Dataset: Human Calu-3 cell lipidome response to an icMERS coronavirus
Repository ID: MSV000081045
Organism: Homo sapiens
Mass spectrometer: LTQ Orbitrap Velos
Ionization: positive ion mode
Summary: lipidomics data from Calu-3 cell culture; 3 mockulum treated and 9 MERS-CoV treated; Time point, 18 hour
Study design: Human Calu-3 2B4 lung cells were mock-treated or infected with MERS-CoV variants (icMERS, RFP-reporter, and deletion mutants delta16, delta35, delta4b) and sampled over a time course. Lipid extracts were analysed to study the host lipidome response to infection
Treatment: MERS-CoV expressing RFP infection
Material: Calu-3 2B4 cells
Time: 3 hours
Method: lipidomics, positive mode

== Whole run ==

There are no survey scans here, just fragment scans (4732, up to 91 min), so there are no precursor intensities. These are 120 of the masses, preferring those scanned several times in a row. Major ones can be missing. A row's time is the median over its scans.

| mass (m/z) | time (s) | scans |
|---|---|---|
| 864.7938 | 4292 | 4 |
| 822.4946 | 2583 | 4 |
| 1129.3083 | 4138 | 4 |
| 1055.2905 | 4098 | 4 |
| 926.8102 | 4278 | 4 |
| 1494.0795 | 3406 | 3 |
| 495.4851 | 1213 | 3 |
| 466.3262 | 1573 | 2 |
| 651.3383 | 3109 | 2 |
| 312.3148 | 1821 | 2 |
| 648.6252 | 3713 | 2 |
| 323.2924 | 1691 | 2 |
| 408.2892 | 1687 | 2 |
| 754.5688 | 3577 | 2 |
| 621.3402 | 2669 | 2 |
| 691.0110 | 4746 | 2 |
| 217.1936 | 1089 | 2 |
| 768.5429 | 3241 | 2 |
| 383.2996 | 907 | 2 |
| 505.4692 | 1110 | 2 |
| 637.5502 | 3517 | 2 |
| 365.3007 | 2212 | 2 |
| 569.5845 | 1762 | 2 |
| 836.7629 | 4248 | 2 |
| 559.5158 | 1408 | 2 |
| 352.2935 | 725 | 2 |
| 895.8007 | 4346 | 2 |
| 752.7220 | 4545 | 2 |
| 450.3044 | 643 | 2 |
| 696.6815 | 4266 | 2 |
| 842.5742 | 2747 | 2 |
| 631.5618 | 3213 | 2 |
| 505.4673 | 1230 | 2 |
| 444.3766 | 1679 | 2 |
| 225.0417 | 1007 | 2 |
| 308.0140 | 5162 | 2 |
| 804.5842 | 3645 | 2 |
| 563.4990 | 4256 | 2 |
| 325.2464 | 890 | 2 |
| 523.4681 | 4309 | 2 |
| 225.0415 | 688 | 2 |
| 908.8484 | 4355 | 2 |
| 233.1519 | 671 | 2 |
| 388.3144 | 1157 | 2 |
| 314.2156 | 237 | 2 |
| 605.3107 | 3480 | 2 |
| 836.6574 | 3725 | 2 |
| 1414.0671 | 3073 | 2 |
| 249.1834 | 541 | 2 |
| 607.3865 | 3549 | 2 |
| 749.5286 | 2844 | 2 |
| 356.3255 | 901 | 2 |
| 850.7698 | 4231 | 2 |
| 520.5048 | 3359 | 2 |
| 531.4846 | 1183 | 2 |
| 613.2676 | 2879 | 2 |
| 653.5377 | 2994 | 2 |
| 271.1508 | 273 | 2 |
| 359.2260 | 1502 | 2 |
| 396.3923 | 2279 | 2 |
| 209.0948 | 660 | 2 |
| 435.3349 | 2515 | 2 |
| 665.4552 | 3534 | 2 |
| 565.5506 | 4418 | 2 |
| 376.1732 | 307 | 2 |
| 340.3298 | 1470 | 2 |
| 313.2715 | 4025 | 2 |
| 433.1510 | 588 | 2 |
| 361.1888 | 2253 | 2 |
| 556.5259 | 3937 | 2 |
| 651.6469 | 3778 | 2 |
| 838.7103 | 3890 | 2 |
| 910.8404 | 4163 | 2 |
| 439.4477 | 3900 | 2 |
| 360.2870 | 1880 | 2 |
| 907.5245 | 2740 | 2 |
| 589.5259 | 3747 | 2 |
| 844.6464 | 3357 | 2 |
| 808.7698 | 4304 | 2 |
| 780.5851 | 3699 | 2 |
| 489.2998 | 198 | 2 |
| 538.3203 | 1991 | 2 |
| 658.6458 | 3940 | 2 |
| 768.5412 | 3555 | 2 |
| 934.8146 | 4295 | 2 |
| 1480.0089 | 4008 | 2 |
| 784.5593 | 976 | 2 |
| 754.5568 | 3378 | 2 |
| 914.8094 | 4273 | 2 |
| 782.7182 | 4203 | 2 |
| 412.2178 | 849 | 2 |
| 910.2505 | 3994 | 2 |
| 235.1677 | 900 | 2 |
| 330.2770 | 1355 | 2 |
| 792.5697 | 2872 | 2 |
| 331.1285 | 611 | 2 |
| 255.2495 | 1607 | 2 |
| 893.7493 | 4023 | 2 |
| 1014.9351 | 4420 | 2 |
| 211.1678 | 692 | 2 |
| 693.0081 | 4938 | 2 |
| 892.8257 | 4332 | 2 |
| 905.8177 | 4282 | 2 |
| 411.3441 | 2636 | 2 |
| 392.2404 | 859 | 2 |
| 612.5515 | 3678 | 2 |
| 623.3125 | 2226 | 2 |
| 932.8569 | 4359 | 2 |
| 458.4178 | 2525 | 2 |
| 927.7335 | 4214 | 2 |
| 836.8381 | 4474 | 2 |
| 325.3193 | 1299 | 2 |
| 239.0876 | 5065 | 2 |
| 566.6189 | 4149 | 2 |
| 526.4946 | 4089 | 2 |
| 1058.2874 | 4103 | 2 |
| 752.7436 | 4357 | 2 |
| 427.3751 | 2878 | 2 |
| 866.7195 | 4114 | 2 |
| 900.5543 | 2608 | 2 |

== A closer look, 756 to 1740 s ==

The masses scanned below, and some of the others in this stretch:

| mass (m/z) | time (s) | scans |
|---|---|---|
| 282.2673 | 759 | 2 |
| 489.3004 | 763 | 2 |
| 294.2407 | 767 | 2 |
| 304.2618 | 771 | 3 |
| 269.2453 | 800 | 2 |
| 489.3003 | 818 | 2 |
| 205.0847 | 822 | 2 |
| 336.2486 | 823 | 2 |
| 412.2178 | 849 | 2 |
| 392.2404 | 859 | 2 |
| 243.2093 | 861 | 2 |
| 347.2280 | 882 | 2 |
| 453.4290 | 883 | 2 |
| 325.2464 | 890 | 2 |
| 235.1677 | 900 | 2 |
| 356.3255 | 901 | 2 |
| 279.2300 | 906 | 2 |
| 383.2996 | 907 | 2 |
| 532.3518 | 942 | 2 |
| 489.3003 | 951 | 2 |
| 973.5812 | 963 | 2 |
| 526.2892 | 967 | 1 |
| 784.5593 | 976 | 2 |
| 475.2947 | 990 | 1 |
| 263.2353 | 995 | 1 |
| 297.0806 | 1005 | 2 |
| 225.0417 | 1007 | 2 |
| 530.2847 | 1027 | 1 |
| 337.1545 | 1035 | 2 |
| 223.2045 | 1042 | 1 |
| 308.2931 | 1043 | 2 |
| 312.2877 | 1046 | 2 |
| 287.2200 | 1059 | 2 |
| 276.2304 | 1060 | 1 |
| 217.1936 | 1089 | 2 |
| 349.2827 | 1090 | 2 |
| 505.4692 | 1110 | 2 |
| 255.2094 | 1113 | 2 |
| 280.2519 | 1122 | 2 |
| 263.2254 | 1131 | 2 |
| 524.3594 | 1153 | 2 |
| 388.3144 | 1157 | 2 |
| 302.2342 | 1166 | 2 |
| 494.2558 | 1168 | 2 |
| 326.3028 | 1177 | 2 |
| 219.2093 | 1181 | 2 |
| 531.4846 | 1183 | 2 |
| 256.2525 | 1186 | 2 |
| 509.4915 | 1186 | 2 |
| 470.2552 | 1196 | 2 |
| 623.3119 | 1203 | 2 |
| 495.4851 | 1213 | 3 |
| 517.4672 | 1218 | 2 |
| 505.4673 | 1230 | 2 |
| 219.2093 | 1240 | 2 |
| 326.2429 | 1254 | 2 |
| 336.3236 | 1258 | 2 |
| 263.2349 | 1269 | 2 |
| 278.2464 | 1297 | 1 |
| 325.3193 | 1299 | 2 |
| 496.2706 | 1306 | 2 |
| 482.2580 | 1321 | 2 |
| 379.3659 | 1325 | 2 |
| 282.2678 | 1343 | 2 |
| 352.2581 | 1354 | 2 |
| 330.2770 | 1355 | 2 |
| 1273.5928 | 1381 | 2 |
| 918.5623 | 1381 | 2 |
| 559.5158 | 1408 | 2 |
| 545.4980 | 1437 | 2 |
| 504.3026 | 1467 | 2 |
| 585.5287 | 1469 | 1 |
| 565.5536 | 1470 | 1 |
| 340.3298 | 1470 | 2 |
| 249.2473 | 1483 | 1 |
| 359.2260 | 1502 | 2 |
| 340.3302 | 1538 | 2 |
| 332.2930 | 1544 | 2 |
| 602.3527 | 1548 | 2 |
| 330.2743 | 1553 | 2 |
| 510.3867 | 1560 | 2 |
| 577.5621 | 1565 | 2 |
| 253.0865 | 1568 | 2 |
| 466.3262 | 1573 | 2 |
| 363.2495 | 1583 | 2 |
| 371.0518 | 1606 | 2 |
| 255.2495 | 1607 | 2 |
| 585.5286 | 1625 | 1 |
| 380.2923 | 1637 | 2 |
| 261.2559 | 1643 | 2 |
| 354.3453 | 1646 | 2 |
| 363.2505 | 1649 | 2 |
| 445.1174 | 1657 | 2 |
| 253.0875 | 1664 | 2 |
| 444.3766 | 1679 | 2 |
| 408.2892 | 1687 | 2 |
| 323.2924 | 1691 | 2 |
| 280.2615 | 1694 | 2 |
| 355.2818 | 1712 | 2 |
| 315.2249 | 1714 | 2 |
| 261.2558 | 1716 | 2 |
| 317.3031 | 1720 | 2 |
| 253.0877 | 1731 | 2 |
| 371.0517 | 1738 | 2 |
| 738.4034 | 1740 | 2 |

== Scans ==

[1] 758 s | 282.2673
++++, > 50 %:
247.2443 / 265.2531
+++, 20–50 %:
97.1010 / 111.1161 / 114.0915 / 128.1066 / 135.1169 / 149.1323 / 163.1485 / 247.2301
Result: No confident match or formula.

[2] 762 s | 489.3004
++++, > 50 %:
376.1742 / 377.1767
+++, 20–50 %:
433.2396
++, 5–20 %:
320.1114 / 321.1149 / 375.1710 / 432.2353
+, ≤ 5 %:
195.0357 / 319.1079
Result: Best ion formula, uncertain: C29H44O4P+. What was isolated is the M+2 isotope of that ion.

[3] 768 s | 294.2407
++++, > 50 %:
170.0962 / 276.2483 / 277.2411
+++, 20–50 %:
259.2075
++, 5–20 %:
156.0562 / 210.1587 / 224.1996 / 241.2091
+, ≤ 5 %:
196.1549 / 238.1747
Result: Best ion formula, uncertain: C18H32NO2+. Much of the strong signal is not assigned to this ion.

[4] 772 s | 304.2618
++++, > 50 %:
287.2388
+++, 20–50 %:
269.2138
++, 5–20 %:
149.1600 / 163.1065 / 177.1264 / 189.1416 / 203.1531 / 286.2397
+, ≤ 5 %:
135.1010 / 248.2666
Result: Ion formula C20H34NO+; adduct and structure open. A better scan would help confirm this.

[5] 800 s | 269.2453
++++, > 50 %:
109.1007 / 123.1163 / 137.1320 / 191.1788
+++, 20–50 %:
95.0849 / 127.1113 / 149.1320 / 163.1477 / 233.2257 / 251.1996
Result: Ion C17H33O2+, likely [M+H]+ of C17H32O2; structure open. (p = 0.85).
Peaks: m/z 95.0849 C7H11+; m/z 109.1007 C8H13+; m/z 123.1163 C9H15+; m/z 127.1113 C8H15O+; m/z 137.1320 C10H17+; m/z 191.1788 C14H23+; m/z 233.2257 C17H29+

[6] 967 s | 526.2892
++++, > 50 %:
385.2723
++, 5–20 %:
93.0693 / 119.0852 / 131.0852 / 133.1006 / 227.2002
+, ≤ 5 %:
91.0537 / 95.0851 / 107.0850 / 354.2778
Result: [M+H]+ of LPE 22:6, C27H44NO7P (rule-based lipid annotation).
Peaks: m/z 91.0537 C7H7+; m/z 93.0693 C7H9+; m/z 95.0851 C7H11+; m/z 107.0850 C8H11+; m/z 119.0852 C9H11+; m/z 131.0852 C10H11+; m/z 133.1006 C10H13+; m/z 227.2002 C14H27O2+; m/z 354.2778 C24H36NO+; m/z 385.2723 C25H37O3+

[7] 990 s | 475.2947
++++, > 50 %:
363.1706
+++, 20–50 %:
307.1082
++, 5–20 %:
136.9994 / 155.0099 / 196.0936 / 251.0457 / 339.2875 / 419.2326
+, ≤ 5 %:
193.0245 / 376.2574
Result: Ion C28H44O4P+, likely [M+H]+ of C28H43O4P; structure open. (p = 0.95). Class: Organic phosphoric acids and derivatives.
Possible structures for C28H43O4P [M+H]+ (probability): bis(2,4-ditert-butylphenyl) hydrogen phosphate, CC(C)(C)c1ccc(OP(=O)(O)Oc2ccc(C(C)(C)C)cc2C(C)(C)C)c(C(C)(C)C)c1 34%; not listed 66%
Peaks: m/z 136.9994 C3H6O4P+; m/z 251.0457 C12H12O4P+; m/z 307.1082 C16H20O4P+; m/z 363.1706 C20H28O4P+; m/z 419.2326 C24H36O4P+

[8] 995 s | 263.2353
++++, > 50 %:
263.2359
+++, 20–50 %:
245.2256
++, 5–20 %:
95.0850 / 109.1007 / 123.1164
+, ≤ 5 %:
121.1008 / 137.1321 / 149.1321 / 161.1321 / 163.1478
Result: Ion formula C18H31O+; adduct and structure open. (p = 1.00). Class: Fatty Acyls.
Peaks: m/z 95.0850 C7H11+; m/z 109.1007 C8H13+; m/z 121.1008 C9H13+; m/z 123.1164 C9H15+; m/z 137.1321 C10H17+; m/z 149.1321 C11H17+; m/z 161.1321 C12H17+; m/z 163.1478 C12H19+; m/z 245.2256 C18H29+; m/z 263.2359 C18H31O+ precursor

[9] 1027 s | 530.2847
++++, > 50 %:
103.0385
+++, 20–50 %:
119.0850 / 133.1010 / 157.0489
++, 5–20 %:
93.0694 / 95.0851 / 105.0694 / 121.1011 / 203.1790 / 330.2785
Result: Ion C26H45NO8P+, likely [M+H]+ of C26H44NO8P; structure open. (p = 0.94). Class: Glycerophospholipids.
Possible structures for C26H44NO8P [M+H]+ (probability): CCCCCC=CCC=CCC=CCC=CCCCC(=O)OCC(COP(=O)(O)OCCN)OC=O (in silico) 7%; CCCCCC=CCC=CCC=CCC=CCCCC(=O)OC(COC=O)COP(=O)(O)OCCN (in silico) 6%; not listed 87%
Peaks: m/z 93.0694 C7H9+; m/z 95.0851 C7H11+; m/z 103.0385 C4H7O3+; m/z 105.0694 C8H9+; m/z 119.0850 C9H11+; m/z 121.1011 C9H13+; m/z 133.1010 C10H13+; m/z 157.0489 C7H9O4+; m/z 203.1790 C15H23+; m/z 330.2785 C22H36NO+

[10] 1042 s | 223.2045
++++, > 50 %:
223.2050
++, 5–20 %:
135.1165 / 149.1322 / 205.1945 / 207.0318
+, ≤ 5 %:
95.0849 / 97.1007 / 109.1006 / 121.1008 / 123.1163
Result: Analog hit: FA 14:1 | [M+H-H2O]+ | delta +14.0157 | +CH2. Ion formula C15H27O+. Likely change: one more CH2 (methylated form or homolog). Treat the relationship as a lead only.
Peaks: m/z 95.0849 C7H11+; m/z 97.1007 C7H13+; m/z 109.1006 C8H13+; m/z 121.1008 C9H13+; m/z 123.1163 C9H15+; m/z 135.1165 C10H15+; m/z 149.1322 C11H17+; m/z 205.1945 C15H25+; m/z 223.2050 C15H27O+ precursor

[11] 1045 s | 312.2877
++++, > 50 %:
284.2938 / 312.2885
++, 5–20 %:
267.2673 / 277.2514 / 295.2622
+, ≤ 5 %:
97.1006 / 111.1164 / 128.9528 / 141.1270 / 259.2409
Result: Ion formula C19H38NO2+; adduct and structure open. (p = 0.99).
Peaks: m/z 97.1006 C7H13+; m/z 267.2673 C18H35O+; m/z 277.2514 C19H33O+; m/z 284.2938 C18H38NO+; m/z 295.2622 C19H35O2+; m/z 312.2885 C19H38NO2+ precursor

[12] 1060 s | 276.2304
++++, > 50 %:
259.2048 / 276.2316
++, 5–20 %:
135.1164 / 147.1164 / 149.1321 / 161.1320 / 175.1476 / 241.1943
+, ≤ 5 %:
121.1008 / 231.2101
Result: Ion formula C18H30NO+; adduct and structure open. (p = 0.98).
Peaks: m/z 121.1008 C9H13+; m/z 135.1164 C10H15+; m/z 147.1164 C11H15+; m/z 149.1321 C11H17+; m/z 161.1320 C12H17+; m/z 175.1476 C13H19+; m/z 231.2101 C17H27+; m/z 241.1943 C18H25+; m/z 259.2048 C18H27O+; m/z 276.2316 C18H30NO+ precursor

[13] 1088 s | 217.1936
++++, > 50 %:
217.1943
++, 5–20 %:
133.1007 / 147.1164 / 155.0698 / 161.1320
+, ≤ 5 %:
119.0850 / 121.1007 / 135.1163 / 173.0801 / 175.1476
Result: Ion formula C16H25+; adduct and structure open. (p = 1.00).
Peaks: m/z 119.0850 C9H11+; m/z 121.1007 C9H13+; m/z 133.1007 C10H13+; m/z 135.1163 C10H15+; m/z 147.1164 C11H15+; m/z 161.1320 C12H17+; m/z 175.1476 C13H19+; m/z 217.1943 C16H25+ precursor

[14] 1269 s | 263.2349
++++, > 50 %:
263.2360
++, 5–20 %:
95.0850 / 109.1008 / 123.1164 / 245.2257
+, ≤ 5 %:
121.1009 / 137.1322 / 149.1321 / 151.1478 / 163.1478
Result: Ion formula C18H31O+; adduct and structure open. (p = 1.00). Class: Fatty Acyls.
Peaks: m/z 95.0850 C7H11+; m/z 109.1008 C8H13+; m/z 121.1009 C9H13+; m/z 123.1164 C9H15+; m/z 137.1322 C10H17+; m/z 149.1321 C11H17+; m/z 151.1478 C11H19+; m/z 163.1478 C12H19+; m/z 245.2257 C18H29+; m/z 263.2360 C18H31O+ precursor

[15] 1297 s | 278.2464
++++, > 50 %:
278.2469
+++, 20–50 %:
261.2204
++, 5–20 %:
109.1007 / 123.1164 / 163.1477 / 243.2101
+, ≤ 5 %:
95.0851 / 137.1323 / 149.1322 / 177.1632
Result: Ion formula C18H32NO+; adduct and structure open. (p = 0.99).
Peaks: m/z 95.0851 C7H11+; m/z 109.1007 C8H13+; m/z 123.1164 C9H15+; m/z 137.1323 C10H17+; m/z 149.1322 C11H17+; m/z 163.1477 C12H19+; m/z 177.1632 C13H21+; m/z 243.2101 C18H27+; m/z 261.2204 C18H29O+; m/z 278.2469 C18H32NO+ precursor

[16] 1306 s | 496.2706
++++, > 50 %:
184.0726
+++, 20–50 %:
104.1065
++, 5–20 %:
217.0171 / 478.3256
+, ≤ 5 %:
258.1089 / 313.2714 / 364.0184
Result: Level 4: C24H35F2N5O4 | [M+H]+.
Peaks: m/z 104.1065 C5H14NO+

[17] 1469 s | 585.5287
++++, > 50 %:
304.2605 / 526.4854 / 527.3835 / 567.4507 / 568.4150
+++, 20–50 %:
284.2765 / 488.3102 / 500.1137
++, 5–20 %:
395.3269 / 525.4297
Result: Best ion formula, uncertain: C36H70N2NaO2+. Another ion of the same compound would help confirm this.

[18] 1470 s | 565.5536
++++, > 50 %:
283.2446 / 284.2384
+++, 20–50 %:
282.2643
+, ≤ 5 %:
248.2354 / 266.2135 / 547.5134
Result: Best ion formula, uncertain: C36H71N2O2+. What was isolated is the M+2 isotope of that ion.

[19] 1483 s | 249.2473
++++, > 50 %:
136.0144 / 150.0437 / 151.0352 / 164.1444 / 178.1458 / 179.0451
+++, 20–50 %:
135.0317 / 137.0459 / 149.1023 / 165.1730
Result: Unknown.

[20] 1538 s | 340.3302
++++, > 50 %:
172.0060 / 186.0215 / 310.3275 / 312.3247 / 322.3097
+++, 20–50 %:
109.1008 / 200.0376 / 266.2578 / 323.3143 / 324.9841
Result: Low-mass fragments fit 109.1008 C8H13+.

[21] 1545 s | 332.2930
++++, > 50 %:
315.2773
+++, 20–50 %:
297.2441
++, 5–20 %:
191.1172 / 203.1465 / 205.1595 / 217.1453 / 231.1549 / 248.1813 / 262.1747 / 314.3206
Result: Ion formula C22H38NO+; adduct and structure open. A better scan would help confirm this. Much of the strong signal is not assigned to this ion.

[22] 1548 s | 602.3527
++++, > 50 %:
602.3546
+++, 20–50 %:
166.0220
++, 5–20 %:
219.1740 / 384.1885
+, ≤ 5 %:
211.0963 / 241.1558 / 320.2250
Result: [M+Na]+ of C34H49N3O5, probably Cn1c(=O)n(Cc2cc(C(C)(C)C)c(O)c(C(C)(C)C)c2)c(=O)n(Cc2cc(C(C)(C)C)c(O)c(C(C)(C)C)c2)c1=O. (p = 0.77). Class: Benzene and substituted derivatives.
Possible structures for C34H49N3O5 [M+Na]+ (probability): Cn1c(=O)n(Cc2cc(C(C)(C)C)c(O)c(C(C)(C)C)c2)c(=O)n(Cc2cc(C(C)(C)C)c(O)c(C(C)(C)C)c2)c1=O 77%; not listed 23%
Peaks: m/z 166.0220 C4H5N3NaO3+; m/z 219.1740 C15H23O+ (piece *Cc1cc(C(C)(C)C)c(O)c(C(C)(C)C)c1); m/z 241.1558 C15H22NaO+; m/z 384.1885 C19H27N3NaO4+; m/z 602.3546 C34H49N3NaO5+ precursor

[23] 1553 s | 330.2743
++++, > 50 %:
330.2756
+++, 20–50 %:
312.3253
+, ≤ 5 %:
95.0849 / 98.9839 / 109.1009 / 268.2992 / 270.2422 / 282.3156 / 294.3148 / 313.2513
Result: Ion formula C20H37NNaO+; adduct and structure open. Another ion of the same compound would help confirm this.

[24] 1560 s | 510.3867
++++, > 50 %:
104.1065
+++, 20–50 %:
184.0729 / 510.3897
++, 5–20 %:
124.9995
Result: Likely the lipid LPC O-18:0 (C26H56NO6P, [M+H]+). (p = 0.75).
Peaks: m/z 104.1065 C5H14NO+; m/z 124.9995 C2H6O4P+; m/z 184.0729 C5H15NO4P+; m/z 510.3897 C26H57NO6P+ precursor

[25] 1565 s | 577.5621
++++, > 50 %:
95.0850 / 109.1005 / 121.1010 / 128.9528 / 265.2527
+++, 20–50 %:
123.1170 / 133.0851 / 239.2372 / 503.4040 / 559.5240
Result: Low-mass fragments fit 123.1170 C9H15+, 121.1010 C9H13+, 109.1005 C8H13+, 95.0850 C7H11+.

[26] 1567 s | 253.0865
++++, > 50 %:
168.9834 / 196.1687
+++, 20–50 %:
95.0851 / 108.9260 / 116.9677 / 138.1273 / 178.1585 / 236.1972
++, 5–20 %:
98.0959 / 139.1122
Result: Low-mass fragments fit 98.0959 C6H12N+, 95.0851 C7H11+.

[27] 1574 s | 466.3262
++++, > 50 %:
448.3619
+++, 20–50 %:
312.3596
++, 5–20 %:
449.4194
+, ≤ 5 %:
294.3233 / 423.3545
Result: Ion formula C23H49NO6P+; adduct and structure open. A better scan would help confirm this. Much of the strong signal is not assigned to this ion.

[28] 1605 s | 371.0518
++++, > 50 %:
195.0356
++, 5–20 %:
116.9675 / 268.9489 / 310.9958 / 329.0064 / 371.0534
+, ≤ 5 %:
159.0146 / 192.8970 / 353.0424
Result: Likely metal adduct ion. (p = 0.78)

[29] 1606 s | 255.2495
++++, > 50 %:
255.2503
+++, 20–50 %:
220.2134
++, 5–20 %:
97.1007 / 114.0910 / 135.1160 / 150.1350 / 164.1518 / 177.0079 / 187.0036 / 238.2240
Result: Ion formula C16H32NO+; adduct and structure open. What was isolated is the M+1 isotope of that ion.

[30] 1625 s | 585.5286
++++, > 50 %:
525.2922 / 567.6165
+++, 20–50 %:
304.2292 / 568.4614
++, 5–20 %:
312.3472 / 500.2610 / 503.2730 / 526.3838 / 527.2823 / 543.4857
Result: Ion formula C36H70N2NaO2+; adduct and structure open. Another ion of the same compound would help confirm this. Much of the strong signal is not assigned to this ion.

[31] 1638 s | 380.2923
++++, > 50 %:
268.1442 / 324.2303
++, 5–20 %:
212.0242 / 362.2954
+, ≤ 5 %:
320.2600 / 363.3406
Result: Ion formula C26H38NO+; adduct and structure open. A better scan would help confirm this.

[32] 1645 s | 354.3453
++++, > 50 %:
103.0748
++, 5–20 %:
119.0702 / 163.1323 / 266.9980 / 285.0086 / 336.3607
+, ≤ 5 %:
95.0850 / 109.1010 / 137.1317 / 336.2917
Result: Low-mass fragments fit 119.0702 C5H11O3+, 103.0748 C5H11O2+.

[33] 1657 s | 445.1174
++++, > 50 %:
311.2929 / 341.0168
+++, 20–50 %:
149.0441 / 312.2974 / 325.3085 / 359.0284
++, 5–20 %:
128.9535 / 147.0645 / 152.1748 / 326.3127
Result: Likely siloxane background ion. (p = 0.95)

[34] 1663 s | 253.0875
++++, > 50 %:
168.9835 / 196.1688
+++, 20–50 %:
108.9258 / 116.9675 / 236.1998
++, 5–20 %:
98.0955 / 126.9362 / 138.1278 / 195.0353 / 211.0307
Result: Not annotated.

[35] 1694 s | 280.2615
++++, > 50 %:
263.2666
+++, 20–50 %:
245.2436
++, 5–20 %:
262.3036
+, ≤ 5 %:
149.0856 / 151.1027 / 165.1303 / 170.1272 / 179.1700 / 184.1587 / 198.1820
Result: Ion formula C18H34NO+; adduct and structure open. A better scan would help confirm this. Much of the strong signal is not assigned to this ion.

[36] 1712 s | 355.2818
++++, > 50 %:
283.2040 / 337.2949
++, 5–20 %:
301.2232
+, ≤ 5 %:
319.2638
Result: Ion formula C21H39O4+; adduct and structure open. A better scan would help confirm this. Much of the strong signal is not assigned to this ion.

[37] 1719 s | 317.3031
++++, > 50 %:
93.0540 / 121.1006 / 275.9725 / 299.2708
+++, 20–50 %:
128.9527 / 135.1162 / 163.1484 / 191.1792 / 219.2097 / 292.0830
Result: Ion formula C19H41O3+; adduct and structure open.

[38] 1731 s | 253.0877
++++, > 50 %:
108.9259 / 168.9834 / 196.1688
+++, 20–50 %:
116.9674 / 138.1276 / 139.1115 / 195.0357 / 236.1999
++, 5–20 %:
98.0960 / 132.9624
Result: Low-mass fragments fit 139.1115 C9H15O+.

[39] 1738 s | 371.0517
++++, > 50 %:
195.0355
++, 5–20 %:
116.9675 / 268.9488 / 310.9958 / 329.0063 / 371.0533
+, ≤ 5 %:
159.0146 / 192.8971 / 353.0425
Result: Likely metal adduct ion. (p = 0.78)

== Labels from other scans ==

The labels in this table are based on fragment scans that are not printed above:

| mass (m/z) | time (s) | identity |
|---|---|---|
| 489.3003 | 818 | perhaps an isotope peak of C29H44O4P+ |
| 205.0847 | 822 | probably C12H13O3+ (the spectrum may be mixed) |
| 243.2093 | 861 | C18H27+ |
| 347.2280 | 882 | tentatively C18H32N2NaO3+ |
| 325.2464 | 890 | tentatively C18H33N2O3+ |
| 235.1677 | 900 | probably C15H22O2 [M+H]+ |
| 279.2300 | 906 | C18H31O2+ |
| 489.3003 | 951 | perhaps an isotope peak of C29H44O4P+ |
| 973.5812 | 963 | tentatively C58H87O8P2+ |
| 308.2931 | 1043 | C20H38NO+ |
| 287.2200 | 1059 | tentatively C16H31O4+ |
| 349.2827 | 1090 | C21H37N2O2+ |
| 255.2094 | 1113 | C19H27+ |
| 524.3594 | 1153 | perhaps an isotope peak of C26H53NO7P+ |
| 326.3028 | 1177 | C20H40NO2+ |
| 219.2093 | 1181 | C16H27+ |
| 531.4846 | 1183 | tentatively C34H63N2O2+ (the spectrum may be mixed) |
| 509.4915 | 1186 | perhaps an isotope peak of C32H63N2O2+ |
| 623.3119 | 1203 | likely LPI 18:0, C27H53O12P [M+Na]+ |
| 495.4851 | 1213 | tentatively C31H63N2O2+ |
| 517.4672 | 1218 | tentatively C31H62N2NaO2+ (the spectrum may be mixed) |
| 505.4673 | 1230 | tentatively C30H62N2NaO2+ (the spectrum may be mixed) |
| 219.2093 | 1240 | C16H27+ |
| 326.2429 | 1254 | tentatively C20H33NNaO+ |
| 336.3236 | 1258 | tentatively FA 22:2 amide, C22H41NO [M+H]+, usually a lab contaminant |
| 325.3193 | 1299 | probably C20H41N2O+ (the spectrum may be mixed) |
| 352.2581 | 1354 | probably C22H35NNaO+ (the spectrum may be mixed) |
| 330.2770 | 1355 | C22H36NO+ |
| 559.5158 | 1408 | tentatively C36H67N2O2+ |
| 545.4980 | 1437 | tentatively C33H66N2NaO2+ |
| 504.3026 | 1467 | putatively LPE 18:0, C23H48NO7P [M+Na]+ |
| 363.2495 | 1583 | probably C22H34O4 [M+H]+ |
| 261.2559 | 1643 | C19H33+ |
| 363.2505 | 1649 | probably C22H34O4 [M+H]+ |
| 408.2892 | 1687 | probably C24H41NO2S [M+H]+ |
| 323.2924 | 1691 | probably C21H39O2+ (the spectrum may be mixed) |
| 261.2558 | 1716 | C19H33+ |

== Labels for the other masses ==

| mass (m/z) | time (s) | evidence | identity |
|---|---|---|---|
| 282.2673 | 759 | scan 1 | unknown |
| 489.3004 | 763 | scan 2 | perhaps an isotope peak of C29H44O4P+ |
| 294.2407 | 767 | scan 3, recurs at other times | tentatively C18H32NO2+ (the spectrum may be mixed) (perhaps background, or a peak's tail) |
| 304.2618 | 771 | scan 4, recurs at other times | probably C20H34NO+ (perhaps background, or a peak's tail) |
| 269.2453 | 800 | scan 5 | probably C17H32O2 [M+H]+ |
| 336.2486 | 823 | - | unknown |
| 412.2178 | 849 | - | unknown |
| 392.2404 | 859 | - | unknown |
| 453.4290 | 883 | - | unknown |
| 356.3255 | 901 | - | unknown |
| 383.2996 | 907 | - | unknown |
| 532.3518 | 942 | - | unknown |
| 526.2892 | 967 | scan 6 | LPE 22:6, C27H44NO7P [M+H]+ |
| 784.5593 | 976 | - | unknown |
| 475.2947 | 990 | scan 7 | probably C28H43O4P [M+H]+ |
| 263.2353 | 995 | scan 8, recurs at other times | C18H31O+ (perhaps background, or a peak's tail) |
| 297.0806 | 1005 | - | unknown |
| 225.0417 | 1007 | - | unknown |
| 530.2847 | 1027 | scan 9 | probably C26H44NO8P [M+H]+ |
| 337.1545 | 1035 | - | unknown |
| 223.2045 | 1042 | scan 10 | C15H27O+ |
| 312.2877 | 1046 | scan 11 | C19H38NO2+ |
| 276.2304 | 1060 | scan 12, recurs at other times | C18H30NO+ (perhaps background, or a peak's tail) |
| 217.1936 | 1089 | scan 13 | C16H25+ |
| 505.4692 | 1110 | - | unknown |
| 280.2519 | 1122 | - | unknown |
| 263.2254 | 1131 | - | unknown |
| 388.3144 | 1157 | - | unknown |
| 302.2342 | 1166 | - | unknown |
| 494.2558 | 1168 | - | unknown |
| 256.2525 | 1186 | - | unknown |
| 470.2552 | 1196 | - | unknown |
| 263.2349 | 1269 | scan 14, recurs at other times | C18H31O+ (perhaps background, or a peak's tail) |
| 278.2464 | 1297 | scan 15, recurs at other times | C18H32NO+ (perhaps background, or a peak's tail) |
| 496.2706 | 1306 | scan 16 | probably C24H35F2N5O4 [M+H]+ |
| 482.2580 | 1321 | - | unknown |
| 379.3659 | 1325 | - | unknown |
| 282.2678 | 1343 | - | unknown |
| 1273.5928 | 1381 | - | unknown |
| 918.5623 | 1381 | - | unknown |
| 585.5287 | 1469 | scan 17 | tentatively C36H70N2NaO2+ |
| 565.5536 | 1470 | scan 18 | perhaps an isotope peak of C36H71N2O2+ |
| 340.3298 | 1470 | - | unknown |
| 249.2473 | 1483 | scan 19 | unknown |
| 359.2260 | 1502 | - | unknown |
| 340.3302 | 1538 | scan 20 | unknown |
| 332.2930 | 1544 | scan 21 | probably C22H38NO+ (the spectrum may be mixed) |
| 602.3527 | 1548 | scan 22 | likely Cn1c(=O)n(Cc2cc(C(C)(C)C)c(O)c(C(C)(C)C)c2)c(=O)n(Cc2cc(C(C)(C)C)c(O)c(C(C)(C)C)c2)c1=O, C34H49N3O5 [M+Na]+, usually a lab contaminant |
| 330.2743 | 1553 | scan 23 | probably C20H37NNaO+ |
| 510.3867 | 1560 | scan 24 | likely LPC O-18:0, C26H56NO6P [M+H]+ |
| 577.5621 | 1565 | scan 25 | unknown |
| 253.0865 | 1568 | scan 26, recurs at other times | unknown (perhaps background, or a peak's tail) |
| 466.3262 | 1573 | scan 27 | probably C23H49NO6P+ (the spectrum may be mixed) |
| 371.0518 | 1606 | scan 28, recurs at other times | probably a metal adduct ion (perhaps background, or a peak's tail) |
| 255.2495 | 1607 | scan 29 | perhaps an isotope peak of C16H32NO+ |
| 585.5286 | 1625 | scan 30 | probably C36H70N2NaO2+ (the spectrum may be mixed) |
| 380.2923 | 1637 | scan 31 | probably C26H38NO+ |
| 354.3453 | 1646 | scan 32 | unknown |
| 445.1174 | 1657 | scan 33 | probably a siloxane background ion |
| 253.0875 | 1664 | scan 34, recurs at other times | unknown (perhaps background, or a peak's tail) |
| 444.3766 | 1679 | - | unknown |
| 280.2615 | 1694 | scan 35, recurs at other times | probably C18H34NO+ (the spectrum may be mixed) (perhaps background, or a peak's tail) |
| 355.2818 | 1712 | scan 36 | probably C21H39O4+ (the spectrum may be mixed) |
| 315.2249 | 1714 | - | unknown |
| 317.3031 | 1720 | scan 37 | probably C19H41O3+ |
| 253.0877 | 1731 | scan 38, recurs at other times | unknown (perhaps background, or a peak's tail) |
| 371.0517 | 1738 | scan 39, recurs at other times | probably a metal adduct ion (perhaps background, or a peak's tail) |
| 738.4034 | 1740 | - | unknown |